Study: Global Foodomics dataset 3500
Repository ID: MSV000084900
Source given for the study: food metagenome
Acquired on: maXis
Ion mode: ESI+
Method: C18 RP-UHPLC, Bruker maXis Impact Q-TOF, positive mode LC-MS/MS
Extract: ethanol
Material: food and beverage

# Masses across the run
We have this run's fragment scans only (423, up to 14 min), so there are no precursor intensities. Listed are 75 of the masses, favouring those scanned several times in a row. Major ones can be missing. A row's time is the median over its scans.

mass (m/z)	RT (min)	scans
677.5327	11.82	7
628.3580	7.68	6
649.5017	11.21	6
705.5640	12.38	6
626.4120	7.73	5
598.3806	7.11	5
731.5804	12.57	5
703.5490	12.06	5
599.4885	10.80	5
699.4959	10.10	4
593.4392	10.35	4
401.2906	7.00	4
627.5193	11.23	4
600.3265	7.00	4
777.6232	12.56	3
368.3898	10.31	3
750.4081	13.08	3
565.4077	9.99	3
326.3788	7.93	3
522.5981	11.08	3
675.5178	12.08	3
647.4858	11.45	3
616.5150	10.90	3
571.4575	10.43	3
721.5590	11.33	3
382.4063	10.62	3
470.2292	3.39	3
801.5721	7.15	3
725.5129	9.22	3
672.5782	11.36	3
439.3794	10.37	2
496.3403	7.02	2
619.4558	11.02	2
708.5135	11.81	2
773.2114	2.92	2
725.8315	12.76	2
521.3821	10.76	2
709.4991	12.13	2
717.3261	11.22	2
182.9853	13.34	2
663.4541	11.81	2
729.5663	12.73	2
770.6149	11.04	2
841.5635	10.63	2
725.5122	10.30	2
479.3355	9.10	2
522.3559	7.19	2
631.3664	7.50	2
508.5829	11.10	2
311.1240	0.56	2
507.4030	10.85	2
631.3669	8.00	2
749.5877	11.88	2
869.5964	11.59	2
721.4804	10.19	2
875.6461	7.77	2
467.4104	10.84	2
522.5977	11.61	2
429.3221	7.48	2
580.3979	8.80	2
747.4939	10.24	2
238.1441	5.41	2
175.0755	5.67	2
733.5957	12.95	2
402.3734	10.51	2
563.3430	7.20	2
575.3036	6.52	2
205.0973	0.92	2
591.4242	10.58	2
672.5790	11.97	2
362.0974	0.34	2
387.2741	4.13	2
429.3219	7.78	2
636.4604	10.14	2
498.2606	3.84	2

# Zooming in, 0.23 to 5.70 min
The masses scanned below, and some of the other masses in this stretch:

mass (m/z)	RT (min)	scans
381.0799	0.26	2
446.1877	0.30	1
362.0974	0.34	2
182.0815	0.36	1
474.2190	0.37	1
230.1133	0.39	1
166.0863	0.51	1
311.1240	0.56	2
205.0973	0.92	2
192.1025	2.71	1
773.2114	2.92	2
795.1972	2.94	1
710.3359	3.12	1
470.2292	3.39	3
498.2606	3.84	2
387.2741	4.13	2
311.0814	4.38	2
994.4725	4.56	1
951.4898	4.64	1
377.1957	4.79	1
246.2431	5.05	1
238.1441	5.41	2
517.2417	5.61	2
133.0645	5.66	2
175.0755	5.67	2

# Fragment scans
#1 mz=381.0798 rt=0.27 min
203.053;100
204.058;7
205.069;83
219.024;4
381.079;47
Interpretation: Likely formula C15H18O10 ([M+Na]+, ion C15H18NaO10+). A better scan would help confirm this. Confidence 0.72.
Annotated peaks: m/z 381.079 precursor; m/z 203.053 C6H12NaO6+

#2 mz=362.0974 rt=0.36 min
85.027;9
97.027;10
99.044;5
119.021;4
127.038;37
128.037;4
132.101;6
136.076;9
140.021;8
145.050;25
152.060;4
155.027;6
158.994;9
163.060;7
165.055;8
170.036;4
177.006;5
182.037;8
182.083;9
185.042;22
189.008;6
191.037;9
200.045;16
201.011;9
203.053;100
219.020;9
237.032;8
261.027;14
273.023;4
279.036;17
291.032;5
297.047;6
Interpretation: Low-mass fragments fit 127.038 C6H7O3+, 99.044 C5H7O2+.

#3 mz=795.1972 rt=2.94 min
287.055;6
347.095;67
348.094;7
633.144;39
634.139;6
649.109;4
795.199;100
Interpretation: The ion is C33H40NaO21+. Confidence 0.99.
Annotated peaks: m/z 795.199 precursor; m/z 633.144 C29H29O16+; m/z 347.095 C12H20NaO10+; m/z 287.055 C15H11O6+

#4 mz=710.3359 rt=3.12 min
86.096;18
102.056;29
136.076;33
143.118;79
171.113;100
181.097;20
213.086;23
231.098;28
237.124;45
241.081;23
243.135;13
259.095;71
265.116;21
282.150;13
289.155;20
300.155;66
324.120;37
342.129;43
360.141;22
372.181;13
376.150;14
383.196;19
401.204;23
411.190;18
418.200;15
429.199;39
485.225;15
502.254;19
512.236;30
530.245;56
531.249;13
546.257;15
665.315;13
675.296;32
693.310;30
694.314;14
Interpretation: Losses from the precursor: H2O + NH3 to 675.296, CH3NO to 665.315. Low-mass fragments fit 171.113 C8H15N2O2+, 143.118 C7H15N2O+, 136.076 C8H10NO+, 86.096 C5H12N+.

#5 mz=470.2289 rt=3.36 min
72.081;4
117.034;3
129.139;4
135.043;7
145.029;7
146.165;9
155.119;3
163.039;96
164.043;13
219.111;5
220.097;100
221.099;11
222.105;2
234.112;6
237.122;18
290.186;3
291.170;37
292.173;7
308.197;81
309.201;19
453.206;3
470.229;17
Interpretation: Tentatively NCCCN(CCCCNC(=O)C=Cc1ccc(O)c(O)c1)C(=O)C=Cc1ccc(O)c(O)c1 or a related isomer (C25H31N3O6, [M+H]+). Confidence 0.52.
Annotated peaks: m/z 470.229 precursor; m/z 291.170 C16H23N2O3+; m/z 237.122 C12H17N2O3+; m/z 234.112 C13H16NO3+; m/z 220.097 C12H14NO3+; m/z 219.111 C12H15N2O2+; m/z 163.039 C9H7O3+; m/z 146.165 C7H20N3+; m/z 145.029 C9H5O2+

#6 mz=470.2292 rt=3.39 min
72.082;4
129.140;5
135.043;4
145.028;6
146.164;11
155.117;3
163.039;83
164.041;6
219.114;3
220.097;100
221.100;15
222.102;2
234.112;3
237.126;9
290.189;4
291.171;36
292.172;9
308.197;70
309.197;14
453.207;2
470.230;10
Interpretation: Tentatively NCCCN(CCCCNC(=O)C=Cc1ccc(O)c(O)c1)C(=O)C=Cc1ccc(O)c(O)c1 or a related isomer (C25H31N3O6, [M+H]+). Confidence 0.52.
Annotated peaks: m/z 470.230 precursor; m/z 308.197 C16H26N3O3+; m/z 291.171 C16H23N2O3+; m/z 220.097 C12H14NO3+; m/z 163.039 C9H7O3+; m/z 146.164 C7H20N3+; m/z 145.028 C9H5O2+; m/z 72.082 C4H10N+

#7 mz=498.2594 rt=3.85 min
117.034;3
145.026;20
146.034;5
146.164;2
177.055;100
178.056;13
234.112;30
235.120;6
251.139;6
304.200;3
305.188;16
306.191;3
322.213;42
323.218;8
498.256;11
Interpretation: [M+H]+, C27H35N3O6, O=C(C=Cc1ccc(O)c(OC)c1)NCCCNCCCCNC(=O)C=Cc1ccc(O)c(OC)c1, Di-feruloyl-spermidine [level 2]. Belongs to Phenols.
Annotated peaks: m/z 498.256 precursor; m/z 322.213 C17H28N3O3+; m/z 305.188 C20H23N3+•; m/z 234.112 C13H16NO3+ (*CCCNC(=O)C=Cc1ccc(O)c(OC)c1); m/z 177.055 C10H9O3+ feruloyl acylium

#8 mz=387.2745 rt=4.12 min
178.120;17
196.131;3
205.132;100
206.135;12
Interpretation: The ion is C20H36N4NaO2+. Confidence 0.98.
Annotated peaks: m/z 205.132 C10H18N2NaO+; m/z 178.120 C9H17NNaO+

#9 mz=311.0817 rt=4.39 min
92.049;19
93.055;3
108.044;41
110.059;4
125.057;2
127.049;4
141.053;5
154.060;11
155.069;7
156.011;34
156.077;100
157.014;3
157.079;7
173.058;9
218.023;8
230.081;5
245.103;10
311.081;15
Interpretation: Likely Sulfadimethoxine, COc1cc(NS(=O)(=O)c2ccc(N)cc2)nc(OC)n1 (C12H14N4O4S, [M+H]+). Confidence 0.79. Likely class: Benzene and substituted derivatives.
Annotated peaks: m/z 311.081 precursor; m/z 245.103 C12H13N4O2+ (loss of H2O2S); m/z 218.023 C6H8N3O4S+ (*S(=O)(=O)Nc1cc(OC)nc(OC)n1); m/z 156.077 C6H10N3O2+ (*Nc1cc(OC)nc(OC)n1); m/z 156.011 C6H6NO2S+ (*S(=O)(=O)c1ccc(N)cc1); m/z 154.060 C6H8N3O2+ (*Nc1cc(OC)nc(OC)n1); m/z 110.059 C6H8NO+; m/z 108.044 C6H6NO+; m/z 92.049 C6H6N+ (*c1ccc(N)cc1)
Possible structures for C12H14N4O4S [M+H]+ (probability): Sulfadimethoxine, COc1cc(NS(=O)(=O)c2ccc(N)cc2)nc(OC)n1, p=79%; sulphamoprine, COc1cc(OC)nc(NS(=O)(=O)c2ccc(N)cc2)n1, p=9%; Sulfadoxine, COc1ncnc(NS(=O)(=O)c2ccc(N)cc2)c1OC, p=5%; not listed, p=7%

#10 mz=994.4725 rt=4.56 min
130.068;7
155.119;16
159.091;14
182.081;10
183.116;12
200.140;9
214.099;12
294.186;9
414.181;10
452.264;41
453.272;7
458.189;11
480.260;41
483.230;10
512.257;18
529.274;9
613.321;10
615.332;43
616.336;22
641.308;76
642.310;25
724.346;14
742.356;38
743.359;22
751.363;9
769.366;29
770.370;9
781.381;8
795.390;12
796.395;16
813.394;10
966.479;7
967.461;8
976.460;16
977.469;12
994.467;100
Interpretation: Losses from the precursor: H2O to 976.460, HCN to 967.461.

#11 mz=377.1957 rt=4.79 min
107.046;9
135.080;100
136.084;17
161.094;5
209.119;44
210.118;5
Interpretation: Tentative composition C21H29O6+. A better scan would help confirm this. Confidence 0.52.
Annotated peaks: m/z 135.080 C9H11O+
Possible structures for C21H28O6 [M+H]+ (probability): Octahydrocurcumin, COc1cc(CCC(O)CC(O)CCc2ccc(O)c(OC)c2)ccc1O, p=36%; not listed, p=64%

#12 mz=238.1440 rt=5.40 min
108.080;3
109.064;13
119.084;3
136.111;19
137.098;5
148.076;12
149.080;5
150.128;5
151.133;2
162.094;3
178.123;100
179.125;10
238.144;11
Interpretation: Likely formula C13H19NO3 ([M+H]+, ion C13H20NO3+). Confidence 0.85.
Annotated peaks: m/z 238.144 precursor; m/z 178.123 C11H16NO+ (loss of C2H4O2); m/z 150.128 C10H16N+ (loss of C3H4O3); m/z 148.076 C9H10NO+ (loss of C4H10O2); m/z 136.111 C9H14N+; m/z 109.064 C7H9O+

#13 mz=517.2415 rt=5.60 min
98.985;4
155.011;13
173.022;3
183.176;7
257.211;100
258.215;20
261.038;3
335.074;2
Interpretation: Tentatively the lipid LPI 12:0 (C21H41O12P, [M+H]+). Confidence 0.67.
Annotated peaks: m/z 257.211 C15H29O3+; m/z 155.011 C3H8O5P+

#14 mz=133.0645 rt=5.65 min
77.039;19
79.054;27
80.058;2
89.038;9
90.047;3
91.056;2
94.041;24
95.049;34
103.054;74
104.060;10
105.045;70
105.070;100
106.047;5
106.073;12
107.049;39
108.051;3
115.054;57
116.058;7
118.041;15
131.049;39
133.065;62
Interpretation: The ion is C9H9O+. Confidence 0.99.
Annotated peaks: m/z 133.065 precursor; m/z 118.041 C8H6O+•; m/z 115.054 C9H7+ (loss of H2O); m/z 107.049 C7H7O+ (loss of C2H2); m/z 105.070 C8H9+ (loss of CO); m/z 103.054 C8H7+ (loss of CH2O); m/z 95.049 C6H7O+ (loss of C3H2); m/z 94.041 C6H6O+•; m/z 89.038 C7H5+ (loss of C2H4O); m/z 79.054 C6H7+ (loss of C3H2O); m/z 77.039 C6H5+ (loss of C3H4O)
Possible structures for C9H8O [M+H]+ (probability): 2H-1-Benzopyran, C1=Cc2ccccc2OC1, p=17%; 4-prop-2-ynylphenol, C#CCc1ccc(O)cc1, p=8%; not listed, p=75%

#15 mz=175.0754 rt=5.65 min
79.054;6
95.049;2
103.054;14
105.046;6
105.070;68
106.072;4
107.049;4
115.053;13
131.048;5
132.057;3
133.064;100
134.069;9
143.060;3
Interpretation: The ion is C11H11O2+. Confidence 1.00.
Annotated peaks: m/z 133.064 C9H9O+ (loss of C2H2O); m/z 131.048 C9H7O+ (loss of C2H4O); m/z 115.053 C9H7+ (loss of C2H4O2); m/z 105.070 C8H9+ (loss of C3H2O2); m/z 103.054 C8H7+ (loss of C3H4O2); m/z 79.054 C6H7+ (loss of C5H4O2)

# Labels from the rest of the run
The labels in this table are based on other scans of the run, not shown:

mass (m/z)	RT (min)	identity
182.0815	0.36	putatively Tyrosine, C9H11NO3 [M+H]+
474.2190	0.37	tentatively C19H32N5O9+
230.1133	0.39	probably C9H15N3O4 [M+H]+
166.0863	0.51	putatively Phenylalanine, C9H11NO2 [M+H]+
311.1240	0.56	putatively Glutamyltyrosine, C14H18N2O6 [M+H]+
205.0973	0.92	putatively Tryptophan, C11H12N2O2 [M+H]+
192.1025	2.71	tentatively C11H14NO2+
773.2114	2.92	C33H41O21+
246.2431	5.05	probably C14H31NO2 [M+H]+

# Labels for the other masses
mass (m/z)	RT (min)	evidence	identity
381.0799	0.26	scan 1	probably C15H18O10 [M+Na]+
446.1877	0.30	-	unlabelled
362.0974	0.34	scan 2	unlabelled
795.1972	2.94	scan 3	C33H40NaO21+
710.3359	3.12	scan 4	unlabelled
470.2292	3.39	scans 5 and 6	tentatively NCCCN(CCCCNC(=O)C=Cc1ccc(O)c(O)c1)C(=O)C=Cc1ccc(O)c(O)c1 or an isomer, C25H31N3O6 [M+H]+
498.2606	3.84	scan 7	putatively Di-feruloyl-spermidine, C27H35N3O6 [M+H]+
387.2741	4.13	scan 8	C20H36N4NaO2+
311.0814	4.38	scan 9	likely Sulfadimethoxine, C12H14N4O4S [M+H]+, often an added standard
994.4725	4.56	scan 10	unlabelled
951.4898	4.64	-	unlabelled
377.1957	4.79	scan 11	tentatively C21H29O6+
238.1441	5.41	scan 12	probably C13H19NO3 [M+H]+
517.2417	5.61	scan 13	tentatively LPI 12:0, C21H41O12P [M+H]+, often an added standard
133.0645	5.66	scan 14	C9H9O+
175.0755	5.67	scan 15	C11H11O2+